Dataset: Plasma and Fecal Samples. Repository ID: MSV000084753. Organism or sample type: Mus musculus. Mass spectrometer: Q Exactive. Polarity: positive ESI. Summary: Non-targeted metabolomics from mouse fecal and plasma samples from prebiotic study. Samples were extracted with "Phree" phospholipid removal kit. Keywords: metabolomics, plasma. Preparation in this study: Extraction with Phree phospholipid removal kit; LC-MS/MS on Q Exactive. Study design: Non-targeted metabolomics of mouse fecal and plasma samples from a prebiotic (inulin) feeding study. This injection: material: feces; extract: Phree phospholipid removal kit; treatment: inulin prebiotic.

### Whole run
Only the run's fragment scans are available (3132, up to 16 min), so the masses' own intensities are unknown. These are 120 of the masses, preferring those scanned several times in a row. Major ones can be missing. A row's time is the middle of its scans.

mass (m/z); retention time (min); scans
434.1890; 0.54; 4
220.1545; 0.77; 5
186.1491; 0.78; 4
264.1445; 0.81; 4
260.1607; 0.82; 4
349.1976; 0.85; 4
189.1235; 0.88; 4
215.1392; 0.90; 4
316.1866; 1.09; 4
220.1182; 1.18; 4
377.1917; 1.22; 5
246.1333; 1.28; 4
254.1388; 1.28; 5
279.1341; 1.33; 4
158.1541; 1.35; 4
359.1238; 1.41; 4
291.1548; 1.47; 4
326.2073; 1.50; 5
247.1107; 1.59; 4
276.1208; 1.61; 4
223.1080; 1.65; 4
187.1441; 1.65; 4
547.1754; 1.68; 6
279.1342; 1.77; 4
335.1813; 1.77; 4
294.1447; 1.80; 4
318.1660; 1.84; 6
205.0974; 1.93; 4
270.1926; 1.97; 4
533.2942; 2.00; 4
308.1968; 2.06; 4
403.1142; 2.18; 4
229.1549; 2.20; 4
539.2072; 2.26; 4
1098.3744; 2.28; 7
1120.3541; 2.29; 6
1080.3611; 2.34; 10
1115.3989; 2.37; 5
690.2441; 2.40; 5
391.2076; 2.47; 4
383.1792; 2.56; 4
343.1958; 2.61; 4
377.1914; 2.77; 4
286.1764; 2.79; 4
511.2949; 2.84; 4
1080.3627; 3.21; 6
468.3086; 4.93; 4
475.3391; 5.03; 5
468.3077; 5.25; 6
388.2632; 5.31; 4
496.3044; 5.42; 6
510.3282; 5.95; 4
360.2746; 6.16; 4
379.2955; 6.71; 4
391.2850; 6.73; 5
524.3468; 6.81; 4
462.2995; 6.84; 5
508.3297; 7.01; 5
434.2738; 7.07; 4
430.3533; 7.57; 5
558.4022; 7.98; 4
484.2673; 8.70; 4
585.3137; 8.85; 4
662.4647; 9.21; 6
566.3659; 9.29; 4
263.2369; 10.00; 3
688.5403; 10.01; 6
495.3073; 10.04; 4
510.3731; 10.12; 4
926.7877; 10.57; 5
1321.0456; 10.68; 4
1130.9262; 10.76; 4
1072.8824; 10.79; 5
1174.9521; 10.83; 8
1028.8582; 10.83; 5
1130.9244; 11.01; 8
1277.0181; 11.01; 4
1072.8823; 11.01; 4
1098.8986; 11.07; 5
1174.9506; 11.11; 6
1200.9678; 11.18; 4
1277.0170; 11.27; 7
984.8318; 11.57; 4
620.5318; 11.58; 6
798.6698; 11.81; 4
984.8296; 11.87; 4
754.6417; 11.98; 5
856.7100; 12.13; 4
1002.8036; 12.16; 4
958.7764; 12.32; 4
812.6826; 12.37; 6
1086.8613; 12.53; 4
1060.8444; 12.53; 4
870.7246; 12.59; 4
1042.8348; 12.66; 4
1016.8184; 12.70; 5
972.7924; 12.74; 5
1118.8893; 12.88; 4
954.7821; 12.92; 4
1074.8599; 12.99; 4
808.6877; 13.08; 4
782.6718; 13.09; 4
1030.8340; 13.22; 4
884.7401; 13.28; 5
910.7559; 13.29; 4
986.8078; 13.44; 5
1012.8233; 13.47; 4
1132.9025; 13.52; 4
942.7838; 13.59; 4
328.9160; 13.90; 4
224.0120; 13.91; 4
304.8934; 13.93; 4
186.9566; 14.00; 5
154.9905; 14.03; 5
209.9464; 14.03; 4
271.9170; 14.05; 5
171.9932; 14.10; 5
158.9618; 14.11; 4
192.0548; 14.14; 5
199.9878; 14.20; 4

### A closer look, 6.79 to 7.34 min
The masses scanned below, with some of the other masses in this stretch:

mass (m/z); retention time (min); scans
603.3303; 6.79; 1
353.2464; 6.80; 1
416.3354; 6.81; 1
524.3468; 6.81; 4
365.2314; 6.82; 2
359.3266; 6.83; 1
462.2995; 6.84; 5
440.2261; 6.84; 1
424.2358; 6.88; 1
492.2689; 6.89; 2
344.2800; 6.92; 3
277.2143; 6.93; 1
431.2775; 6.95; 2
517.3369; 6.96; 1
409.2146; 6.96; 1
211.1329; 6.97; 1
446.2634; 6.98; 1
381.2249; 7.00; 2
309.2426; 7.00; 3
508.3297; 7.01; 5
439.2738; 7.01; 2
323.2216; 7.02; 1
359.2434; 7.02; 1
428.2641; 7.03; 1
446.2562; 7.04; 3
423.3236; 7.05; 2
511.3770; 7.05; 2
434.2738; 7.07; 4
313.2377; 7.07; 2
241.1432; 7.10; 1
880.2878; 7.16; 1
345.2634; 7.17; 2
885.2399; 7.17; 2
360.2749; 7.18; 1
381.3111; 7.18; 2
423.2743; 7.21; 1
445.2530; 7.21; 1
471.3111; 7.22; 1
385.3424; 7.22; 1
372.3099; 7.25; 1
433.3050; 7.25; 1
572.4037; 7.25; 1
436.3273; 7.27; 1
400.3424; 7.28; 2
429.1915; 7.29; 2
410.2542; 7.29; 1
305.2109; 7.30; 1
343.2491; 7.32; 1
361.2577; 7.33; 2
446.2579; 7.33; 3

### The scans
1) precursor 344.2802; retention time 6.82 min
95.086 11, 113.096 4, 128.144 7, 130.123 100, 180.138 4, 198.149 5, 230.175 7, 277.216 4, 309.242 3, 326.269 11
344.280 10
The ion is C19H38NO4+.
Peaks: 344.280 = C19H38NO4+ precursor; 326.269 = C19H36NO3+ (loss of H2O); 230.175 = C12H24NO3+; 198.149 = C11H20NO2+; 130.123 = C7H16NO+; 128.144 = C8H18N+; 95.086 = C7H11+

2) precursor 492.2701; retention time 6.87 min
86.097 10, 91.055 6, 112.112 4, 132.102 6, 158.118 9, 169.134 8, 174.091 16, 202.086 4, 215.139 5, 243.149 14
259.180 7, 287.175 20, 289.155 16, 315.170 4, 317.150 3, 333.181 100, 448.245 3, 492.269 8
Tentative composition C25H38N3O7+.
Peaks: 492.269 = C25H38N3O7+ precursor; 333.181 = C18H25N2O4+; 315.170 = C18H23N2O3+; 289.155 = C16H21N2O3+; 287.175 = C17H23N2O2+; 259.180 = C16H23N2O+; 243.149 = C15H19N2O+; 215.139 = C10H19N2O3+; 174.091 = C11H12NO+; 169.134 = C9H17N2O+; 158.118 = C8H16NO2+; 132.102 = C6H14NO2+; 112.112 = C7H14N+; 91.055 = C7H7+; 86.097 = C5H12N+

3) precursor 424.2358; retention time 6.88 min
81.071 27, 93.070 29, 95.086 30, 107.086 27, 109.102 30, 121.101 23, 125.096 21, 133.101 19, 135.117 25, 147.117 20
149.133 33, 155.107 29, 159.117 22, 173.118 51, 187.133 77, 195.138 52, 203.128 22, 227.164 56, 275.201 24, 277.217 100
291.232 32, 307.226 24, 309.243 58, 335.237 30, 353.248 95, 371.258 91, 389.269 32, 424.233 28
Fragments with one fitting formula: 173.118 C9H17O3+, 159.117 C12H15+, 155.107 C9H15O2+, 149.133 C11H17+, 147.117 C11H15+, 135.117 C10H15+, 133.101 C10H13+, 125.096 C8H13O+, 121.101 C9H13+, 109.102 C8H13+, 107.086 C8H11+, 95.086 C7H11+, 93.070 C7H9+, 81.071 C6H9+. Tentative formulas, best first: C22H35ClN3O3+, score 0.09. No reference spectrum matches.

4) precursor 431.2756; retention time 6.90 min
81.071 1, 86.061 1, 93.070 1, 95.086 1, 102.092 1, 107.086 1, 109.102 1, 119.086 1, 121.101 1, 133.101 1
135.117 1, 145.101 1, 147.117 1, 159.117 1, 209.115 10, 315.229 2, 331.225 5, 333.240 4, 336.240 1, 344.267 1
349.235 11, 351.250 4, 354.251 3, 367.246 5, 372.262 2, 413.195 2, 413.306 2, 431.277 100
Tentative composition C24H40NaO5+. This scan alone may not settle the call.
Peaks: 431.277 = C24H40NaO5+ precursor; 367.246 = C19H36NaO5+ (loss of C5H4); 351.250 = C19H36NaO4+ (loss of C5H4O); 349.235 = C19H34NaO4+ (loss of C5H6O); 333.240 = C19H34NaO3+ (loss of C5H6O2); 331.225 = C19H32NaO3+; 315.229 = C19H32NaO2+; 209.115 = C10H18NaO3+; 159.117 = C12H15+; 147.117 = C11H15+; 145.101 = C11H13+; 135.117 = C10H15+; 133.101 = C10H13+; 121.101 = C9H13+; 119.086 = C9H11+; 109.102 = C8H13+; 107.086 = C8H11+; 95.086 = C7H11+; 93.070 = C7H9+; 81.071 = C6H9+

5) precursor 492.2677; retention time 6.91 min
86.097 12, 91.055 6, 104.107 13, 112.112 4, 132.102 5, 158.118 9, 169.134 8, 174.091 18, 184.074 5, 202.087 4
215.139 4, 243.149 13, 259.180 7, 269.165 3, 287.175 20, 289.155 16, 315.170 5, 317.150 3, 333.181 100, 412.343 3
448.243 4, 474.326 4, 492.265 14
Tentative composition C25H38N3O7+.
Peaks: 333.181 = C18H25N2O4+; 315.170 = C18H23N2O3+; 289.155 = C16H21N2O3+; 287.175 = C17H23N2O2+; 259.180 = C16H23N2O+; 243.149 = C15H19N2O+; 215.139 = C10H19N2O3+; 174.091 = C11H12NO+; 169.134 = C9H17N2O+; 158.118 = C8H16NO2+; 132.102 = C6H14NO2+; 112.112 = C7H14N+; 104.107 = C5H14NO+; 91.055 = C7H7+; 86.097 = C5H12N+

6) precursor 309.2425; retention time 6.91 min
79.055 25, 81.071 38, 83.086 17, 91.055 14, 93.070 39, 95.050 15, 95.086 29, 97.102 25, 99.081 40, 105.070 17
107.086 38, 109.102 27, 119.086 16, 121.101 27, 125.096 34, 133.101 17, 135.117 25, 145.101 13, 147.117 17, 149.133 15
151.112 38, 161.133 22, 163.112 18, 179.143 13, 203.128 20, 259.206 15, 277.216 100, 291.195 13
The ion is C19H33O3+. Likely class: Fatty Acyls.
Peaks: 277.216 = C18H29O2+ (loss of CH4O); 259.206 = C18H27O+; 179.143 = C12H19O+; 163.112 = C11H15O+; 161.133 = C12H17+; 151.112 = C10H15O+; 149.133 = C11H17+; 147.117 = C11H15+; 145.101 = C11H13+; 135.117 = C10H15+; 133.101 = C10H13+; 125.096 = C8H13O+; 121.101 = C9H13+; 119.086 = C9H11+; 109.102 = C8H13+; 107.086 = C8H11+; 105.070 = C8H9+; 99.081 = C6H11O+; 97.102 = C7H13+; 95.086 = C7H11+; 95.050 = C6H7O+; 93.070 = C7H9+; 91.055 = C7H7+; 83.086 = C6H11+; 81.071 = C6H9+; 79.055 = C6H7+

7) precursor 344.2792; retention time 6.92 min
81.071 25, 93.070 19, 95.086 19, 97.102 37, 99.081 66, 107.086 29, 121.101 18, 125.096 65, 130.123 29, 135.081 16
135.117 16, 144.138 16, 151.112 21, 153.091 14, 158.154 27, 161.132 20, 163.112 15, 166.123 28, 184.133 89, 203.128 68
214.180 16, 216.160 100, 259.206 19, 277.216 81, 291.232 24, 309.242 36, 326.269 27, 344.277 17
The ion is C19H38NO4+. Likely class: Fatty Acyls.
Peaks: 344.277 = C19H38NO4+ precursor; 326.269 = C19H36NO3+ (loss of H2O); 309.242 = C19H33O3+ (loss of H2O + NH3); 291.232 = C19H31O2+ (loss of 2 H2O + NH3); 277.216 = C18H29O2+; 259.206 = C18H27O+; 216.160 = C11H22NO3+; 214.180 = C12H24NO2+; 203.128 = C10H19O4+; 184.133 = C10H18NO2+; 166.123 = C10H16NO+; 163.112 = C11H15O+; 161.132 = C12H17+; 158.154 = C9H20NO+; 153.091 = C9H13O2+; 151.112 = C10H15O+; 135.117 = C10H15+; 135.081 = C9H11O+; 125.096 = C8H13O+; 121.101 = C9H13+; 107.086 = C8H11+; 99.081 = C6H11O+; 97.102 = C7H13+; 95.086 = C7H11+; 93.070 = C7H9+; 81.071 = C6H9+

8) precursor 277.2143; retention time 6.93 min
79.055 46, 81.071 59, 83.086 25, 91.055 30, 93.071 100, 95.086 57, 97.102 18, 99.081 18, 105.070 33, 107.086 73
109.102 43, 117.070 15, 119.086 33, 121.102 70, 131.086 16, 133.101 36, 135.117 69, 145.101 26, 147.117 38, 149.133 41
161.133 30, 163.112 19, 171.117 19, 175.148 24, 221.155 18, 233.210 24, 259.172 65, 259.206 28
Fragments with one fitting formula: 147.117 C11H15+, 145.101 C11H13+, 133.101 C10H13+, 117.070 C9H9+, 109.102 C8H13+, 99.081 C6H11O+, 97.102 C7H13+, 95.086 C7H11+, 83.086 C6H11+, 81.071 C6H9+. Formula: undetermined. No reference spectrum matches.

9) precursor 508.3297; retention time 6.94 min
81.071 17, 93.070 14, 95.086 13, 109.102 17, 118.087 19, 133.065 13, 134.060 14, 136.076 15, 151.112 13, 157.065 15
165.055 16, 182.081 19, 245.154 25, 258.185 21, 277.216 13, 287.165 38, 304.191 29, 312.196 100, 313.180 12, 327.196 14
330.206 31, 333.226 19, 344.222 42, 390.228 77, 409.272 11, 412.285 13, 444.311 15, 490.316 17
Fragments with one fitting formula: 151.112 C10H15O+, 136.076 C8H10NO+, 118.087 C5H12NO2+, 109.102 C8H13+, 95.086 C7H11+, 93.070 C7H9+, 81.071 C6H9+. Formula: undetermined. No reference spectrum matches.

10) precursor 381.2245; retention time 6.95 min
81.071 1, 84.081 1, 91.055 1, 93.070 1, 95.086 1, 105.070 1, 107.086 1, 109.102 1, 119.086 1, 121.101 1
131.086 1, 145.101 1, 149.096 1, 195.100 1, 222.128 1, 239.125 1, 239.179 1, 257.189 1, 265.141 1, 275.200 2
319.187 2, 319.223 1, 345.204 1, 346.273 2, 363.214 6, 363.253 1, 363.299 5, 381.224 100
Mass differences fit H2O to 363.214, 2 H2O to 345.204. Fragments with one fitting formula: 149.096 C10H13O+, 145.101 C11H13+, 131.086 C10H11+, 121.101 C9H13+, 119.086 C9H11+, 109.102 C8H13+, 107.086 C8H11+, 105.070 C8H9+, 95.086 C7H11+, 93.070 C7H9+, 91.055 C7H7+, 84.081 C5H10N+, 81.071 C6H9+. Formula: undetermined. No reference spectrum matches.

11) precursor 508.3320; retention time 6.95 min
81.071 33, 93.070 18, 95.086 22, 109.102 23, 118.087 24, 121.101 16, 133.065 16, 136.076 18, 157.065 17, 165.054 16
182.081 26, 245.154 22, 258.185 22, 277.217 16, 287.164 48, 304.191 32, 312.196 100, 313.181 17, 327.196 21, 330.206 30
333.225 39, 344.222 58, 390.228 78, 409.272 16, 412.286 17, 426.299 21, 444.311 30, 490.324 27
Fragments with one fitting formula: 136.076 C8H10NO+, 121.101 C9H13+, 118.087 C5H12NO2+, 109.102 C8H13+, 95.086 C7H11+, 93.070 C7H9+, 81.071 C6H9+. Formula: undetermined. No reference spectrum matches.

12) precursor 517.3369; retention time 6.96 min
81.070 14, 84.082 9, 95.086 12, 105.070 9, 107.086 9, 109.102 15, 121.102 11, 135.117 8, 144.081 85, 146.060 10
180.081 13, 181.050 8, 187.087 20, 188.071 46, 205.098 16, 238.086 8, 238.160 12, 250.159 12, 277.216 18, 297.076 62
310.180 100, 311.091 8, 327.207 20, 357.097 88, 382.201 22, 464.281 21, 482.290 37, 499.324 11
Fragments with one fitting formula: 144.081 C10H10N+, 135.117 C10H15+, 121.102 C9H13+, 109.102 C8H13+, 107.086 C8H11+, 105.070 C8H9+, 95.086 C7H11+, 84.082 C5H10N+, 81.070 C6H9+. Formula: undetermined. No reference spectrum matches.

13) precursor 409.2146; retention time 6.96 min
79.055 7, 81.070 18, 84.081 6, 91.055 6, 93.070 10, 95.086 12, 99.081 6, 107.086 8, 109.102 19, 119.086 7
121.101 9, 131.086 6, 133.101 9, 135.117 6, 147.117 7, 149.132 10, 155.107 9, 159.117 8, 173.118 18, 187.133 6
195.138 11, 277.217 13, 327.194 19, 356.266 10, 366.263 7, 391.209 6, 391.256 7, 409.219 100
Fragments with one fitting formula: 173.118 C9H17O3+, 159.117 C12H15+, 155.107 C9H15O2+, 149.132 C11H17+, 147.117 C11H15+, 135.117 C10H15+, 133.101 C10H13+, 131.086 C10H11+, 121.101 C9H13+, 119.086 C9H11+, 109.102 C8H13+, 107.086 C8H11+, 99.081 C6H11O+, 95.086 C7H11+, 93.070 C7H9+, 91.055 C7H7+, 84.081 C5H10N+, 81.070 C6H9+, 79.055 C6H7+. Formula: undetermined. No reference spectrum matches.

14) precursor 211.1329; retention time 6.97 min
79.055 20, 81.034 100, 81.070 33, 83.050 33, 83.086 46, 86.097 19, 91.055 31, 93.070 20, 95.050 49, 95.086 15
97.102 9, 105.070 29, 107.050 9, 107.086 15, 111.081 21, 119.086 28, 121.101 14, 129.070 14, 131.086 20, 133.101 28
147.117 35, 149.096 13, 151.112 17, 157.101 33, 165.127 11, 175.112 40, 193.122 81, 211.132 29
The ion is best explained as C12H19O3+.
Peaks: 211.132 = C12H19O3+ precursor; 193.122 = C12H17O2+ (loss of H2O); 175.112 = C12H15O+ (loss of 2 H2O); 165.127 = C11H17O+ (loss of CH2O2); 157.101 = C12H13+ (loss of 3 H2O); 151.112 = C10H15O+ (loss of C2H4O2); 149.096 = C10H13O+ (loss of C2H6O2); 147.117 = C11H15+ (loss of CH2O2 + H2O); 133.101 = C10H13+ (loss of C2H6O3); 131.086 = C10H11+; 129.070 = C10H9+; 121.101 = C9H13+ (loss of C3H6O3); 119.086 = C9H11+ (loss of C3H8O3); 111.081 = C7H11O+; 107.086 = C8H11+; 107.050 = C7H7O+; 105.070 = C8H9+; 97.102 = C7H13+; 95.086 = C7H11+; 95.050 = C6H7O+; 93.070 = C7H9+; 91.055 = C7H7+; 83.086 = C6H11+; 83.050 = C5H7O+; 81.070 = C6H9+; 81.034 = C5H5O+; 79.055 = C6H7+

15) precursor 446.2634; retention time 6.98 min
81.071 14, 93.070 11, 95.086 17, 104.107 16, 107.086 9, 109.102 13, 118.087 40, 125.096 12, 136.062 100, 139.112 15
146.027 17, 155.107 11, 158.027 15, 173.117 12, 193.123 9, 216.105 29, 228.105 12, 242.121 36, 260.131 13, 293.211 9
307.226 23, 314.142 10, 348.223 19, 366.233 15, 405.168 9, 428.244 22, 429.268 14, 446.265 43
Fragments with one fitting formula: 173.117 C9H17O3+, 155.107 C9H15O2+, 139.112 C9H15O+, 136.062 C5H6N5+, 125.096 C8H13O+, 118.087 C5H12NO2+, 109.102 C8H13+, 107.086 C8H11+, 104.107 C5H14NO+, 95.086 C7H11+, 93.070 C7H9+, 81.071 C6H9+. Formula: undetermined. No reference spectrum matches.

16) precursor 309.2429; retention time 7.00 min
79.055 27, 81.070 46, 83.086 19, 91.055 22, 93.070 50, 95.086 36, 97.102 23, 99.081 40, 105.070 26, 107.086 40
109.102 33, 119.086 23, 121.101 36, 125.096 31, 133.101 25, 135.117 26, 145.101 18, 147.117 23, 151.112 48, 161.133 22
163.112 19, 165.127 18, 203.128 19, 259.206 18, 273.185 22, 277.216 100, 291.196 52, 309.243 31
The ion is C19H33O3+. Likely class: Fatty Acyls. This scan alone may not settle the call.
Peaks: 309.243 = C19H33O3+ precursor; 277.216 = C18H29O2+ (loss of CH4O); 259.206 = C18H27O+; 165.127 = C11H17O+; 163.112 = C11H15O+; 161.133 = C12H17+; 151.112 = C10H15O+; 147.117 = C11H15+; 145.101 = C11H13+; 135.117 = C10H15+; 133.101 = C10H13+; 125.096 = C8H13O+; 121.101 = C9H13+; 119.086 = C9H11+; 109.102 = C8H13+; 107.086 = C8H11+; 105.070 = C8H9+; 99.081 = C6H11O+; 97.102 = C7H13+; 95.086 = C7H11+; 93.070 = C7H9+; 91.055 = C7H7+; 83.086 = C6H11+; 81.070 = C6H9+; 79.055 = C6H7+

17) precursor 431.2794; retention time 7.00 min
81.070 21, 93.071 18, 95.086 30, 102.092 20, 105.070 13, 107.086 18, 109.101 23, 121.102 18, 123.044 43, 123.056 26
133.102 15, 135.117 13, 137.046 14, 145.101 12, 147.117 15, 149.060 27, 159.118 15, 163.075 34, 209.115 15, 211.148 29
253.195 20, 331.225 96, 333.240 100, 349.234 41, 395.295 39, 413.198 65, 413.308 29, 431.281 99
Tentative composition C26H39O5+.

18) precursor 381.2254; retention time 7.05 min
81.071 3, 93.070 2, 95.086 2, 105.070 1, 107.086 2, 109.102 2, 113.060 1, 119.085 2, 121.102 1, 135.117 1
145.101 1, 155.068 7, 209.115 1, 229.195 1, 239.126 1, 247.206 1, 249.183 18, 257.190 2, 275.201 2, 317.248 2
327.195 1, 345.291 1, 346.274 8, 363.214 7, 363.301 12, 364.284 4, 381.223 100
Tentative composition C19H34NaO6+.
Peaks: 381.223 = C19H34NaO6+ precursor; 363.214 = C19H32NaO5+ (loss of H2O); 275.201 = C18H27O2+; 257.190 = C18H25O+; 249.183 = C14H26NaO2+; 247.206 = C17H27O+; 239.126 = C11H20NaO4+; 229.195 = C17H25+; 209.115 = C10H18NaO3+; 155.068 = C6H12NaO3+; 145.101 = C11H13+; 135.117 = C10H15+; 121.102 = C9H13+; 119.085 = C9H11+; 113.060 = C6H9O2+; 109.102 = C8H13+; 107.086 = C8H11+; 105.070 = C8H9+; 95.086 = C7H11+; 93.070 = C7H9+; 81.071 = C6H9+

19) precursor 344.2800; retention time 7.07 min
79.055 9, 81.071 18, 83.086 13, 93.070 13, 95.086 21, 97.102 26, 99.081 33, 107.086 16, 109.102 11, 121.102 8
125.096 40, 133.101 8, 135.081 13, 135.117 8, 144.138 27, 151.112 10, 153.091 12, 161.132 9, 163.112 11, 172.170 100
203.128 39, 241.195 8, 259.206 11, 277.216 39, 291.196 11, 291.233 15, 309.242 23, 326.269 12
The ion is C19H38NO4+. Likely class: Fatty Acyls.
Peaks: 326.269 = C19H36NO3+ (loss of H2O); 309.242 = C19H33O3+ (loss of H2O + NH3); 291.233 = C19H31O2+ (loss of 2 H2O + NH3); 277.216 = C18H29O2+; 259.206 = C18H27O+; 241.195 = C18H25+; 203.128 = C10H19O4+; 172.170 = C10H22NO+; 163.112 = C11H15O+; 161.132 = C12H17+; 153.091 = C9H13O2+; 151.112 = C10H15O+; 135.117 = C10H15+; 135.081 = C9H11O+; 133.101 = C10H13+; 125.096 = C8H13O+; 121.102 = C9H13+; 109.102 = C8H13+; 107.086 = C8H11+; 99.081 = C6H11O+; 97.102 = C7H13+; 95.086 = C7H11+; 93.070 = C7H9+; 83.086 = C6H11+; 81.071 = C6H9+; 79.055 = C6H7+

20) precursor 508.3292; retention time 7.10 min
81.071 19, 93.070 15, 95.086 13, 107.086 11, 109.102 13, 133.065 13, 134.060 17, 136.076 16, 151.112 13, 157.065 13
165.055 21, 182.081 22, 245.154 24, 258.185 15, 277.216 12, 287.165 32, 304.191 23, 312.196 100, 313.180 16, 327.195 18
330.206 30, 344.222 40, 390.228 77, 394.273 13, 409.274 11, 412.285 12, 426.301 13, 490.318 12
Fragments with one fitting formula: 151.112 C10H15O+, 136.076 C8H10NO+, 109.102 C8H13+, 107.086 C8H11+, 95.086 C7H11+, 93.070 C7H9+, 81.071 C6H9+. Formula: undetermined. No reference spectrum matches.

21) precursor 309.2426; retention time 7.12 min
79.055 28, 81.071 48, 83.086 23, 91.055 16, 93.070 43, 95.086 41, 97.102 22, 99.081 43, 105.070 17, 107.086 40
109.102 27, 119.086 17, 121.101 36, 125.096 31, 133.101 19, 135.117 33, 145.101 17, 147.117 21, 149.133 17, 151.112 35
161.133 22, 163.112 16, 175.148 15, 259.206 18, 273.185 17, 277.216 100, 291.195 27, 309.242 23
The ion is C19H33O3+. Likely class: Fatty Acyls.
Peaks: 309.242 = C19H33O3+ precursor; 277.216 = C18H29O2+ (loss of CH4O); 259.206 = C18H27O+; 175.148 = C13H19+; 163.112 = C11H15O+; 161.133 = C12H17+; 151.112 = C10H15O+; 149.133 = C11H17+; 147.117 = C11H15+; 145.101 = C11H13+; 135.117 = C10H15+; 133.101 = C10H13+; 125.096 = C8H13O+; 121.101 = C9H13+; 119.086 = C9H11+; 109.102 = C8H13+; 107.086 = C8H11+; 105.070 = C8H9+; 99.081 = C6H11O+; 97.102 = C7H13+; 95.086 = C7H11+; 93.070 = C7H9+; 91.055 = C7H7+; 83.086 = C6H11+; 81.071 = C6H9+; 79.055 = C6H7+

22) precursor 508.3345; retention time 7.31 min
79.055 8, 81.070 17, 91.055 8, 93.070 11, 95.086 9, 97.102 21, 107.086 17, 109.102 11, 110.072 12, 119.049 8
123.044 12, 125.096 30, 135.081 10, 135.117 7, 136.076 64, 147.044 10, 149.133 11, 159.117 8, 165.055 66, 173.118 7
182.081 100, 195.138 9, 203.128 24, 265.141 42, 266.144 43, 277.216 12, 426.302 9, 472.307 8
Fragments with one fitting formula: 173.118 C9H17O3+, 159.117 C12H15+, 149.133 C11H17+, 136.076 C8H10NO+, 135.117 C10H15+, 135.081 C9H11O+, 125.096 C8H13O+, 123.044 C7H7O2+, 109.102 C8H13+, 107.086 C8H11+, 97.102 C7H13+, 95.086 C7H11+, 93.070 C7H9+, 91.055 C7H7+, 81.070 C6H9+, 79.055 C6H7+. Formula: undetermined. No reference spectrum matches.

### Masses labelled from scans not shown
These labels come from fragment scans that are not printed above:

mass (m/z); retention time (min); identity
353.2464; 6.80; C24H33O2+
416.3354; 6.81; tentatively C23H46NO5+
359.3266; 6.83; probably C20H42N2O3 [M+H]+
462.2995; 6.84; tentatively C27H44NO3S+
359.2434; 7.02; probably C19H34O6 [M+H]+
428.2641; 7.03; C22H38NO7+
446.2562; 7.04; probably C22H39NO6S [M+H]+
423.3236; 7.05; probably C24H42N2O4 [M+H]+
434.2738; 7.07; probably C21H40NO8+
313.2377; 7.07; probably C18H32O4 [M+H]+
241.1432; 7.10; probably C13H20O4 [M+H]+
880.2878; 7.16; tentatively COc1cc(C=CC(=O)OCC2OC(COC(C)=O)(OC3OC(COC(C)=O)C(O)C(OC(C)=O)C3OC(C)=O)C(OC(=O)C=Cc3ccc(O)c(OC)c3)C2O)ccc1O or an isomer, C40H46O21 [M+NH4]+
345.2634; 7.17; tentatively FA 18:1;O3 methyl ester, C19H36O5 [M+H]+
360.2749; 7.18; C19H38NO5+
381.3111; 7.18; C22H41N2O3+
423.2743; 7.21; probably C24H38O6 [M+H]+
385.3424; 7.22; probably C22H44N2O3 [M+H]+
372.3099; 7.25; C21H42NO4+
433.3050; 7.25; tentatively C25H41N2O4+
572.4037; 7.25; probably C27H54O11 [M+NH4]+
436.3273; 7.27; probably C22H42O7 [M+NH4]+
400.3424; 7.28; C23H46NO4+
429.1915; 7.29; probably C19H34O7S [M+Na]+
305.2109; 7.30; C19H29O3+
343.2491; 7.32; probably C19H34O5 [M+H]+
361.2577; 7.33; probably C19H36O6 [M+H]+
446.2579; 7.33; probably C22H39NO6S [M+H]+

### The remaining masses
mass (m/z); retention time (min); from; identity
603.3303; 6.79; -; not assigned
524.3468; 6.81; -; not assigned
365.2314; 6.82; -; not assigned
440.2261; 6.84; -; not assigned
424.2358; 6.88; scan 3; not assigned
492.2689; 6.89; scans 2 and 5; tentatively C25H38N3O7+
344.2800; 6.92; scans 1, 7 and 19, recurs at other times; C19H38NO4+ (perhaps background, or a peak's tail)
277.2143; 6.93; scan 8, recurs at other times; not assigned (perhaps background, or a peak's tail)
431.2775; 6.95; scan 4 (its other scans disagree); tentatively C24H40NaO5+
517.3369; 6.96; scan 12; not assigned
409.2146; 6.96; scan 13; not assigned
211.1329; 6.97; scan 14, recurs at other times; C12H19O3+ (perhaps background, or a peak's tail)
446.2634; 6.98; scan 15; not assigned
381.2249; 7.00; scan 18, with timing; probably [M+Na]+ of the molecule that gives 359.2434 (C19H34O6)
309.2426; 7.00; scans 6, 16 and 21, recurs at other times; C19H33O3+ (perhaps background, or a peak's tail)
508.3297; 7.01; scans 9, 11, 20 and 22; not assigned
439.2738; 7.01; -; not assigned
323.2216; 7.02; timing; probably [M+H-2H2O]+ of the molecule that gives 359.2434 (C19H34O6)
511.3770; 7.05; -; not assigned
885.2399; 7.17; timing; probably [M+Na]+ of the molecule that gives 880.2878 (C40H46O21)
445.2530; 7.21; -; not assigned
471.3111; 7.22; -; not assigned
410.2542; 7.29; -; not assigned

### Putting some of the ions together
- At 7.02 min, 3 masses probably come from one molecule, C19H34O6: 359.2434 [M+H]+, 381.2249 [M+Na]+ and 323.2216 [M+H-2H2O]+.
- At 7.16 min, 2 masses probably come from one molecule, tentatively COc1cc(C=CC(=O)OCC2OC(COC(C)=O)(OC3OC(COC(C)=O)C(O)C(OC(C)=O)C3OC(C)=O)C(OC(=O)C=Cc3ccc(O)c(OC)c3)C2O)ccc1O or an isomer (C40H46O21): 880.2878 [M+NH4]+ and 885.2399 [M+Na]+.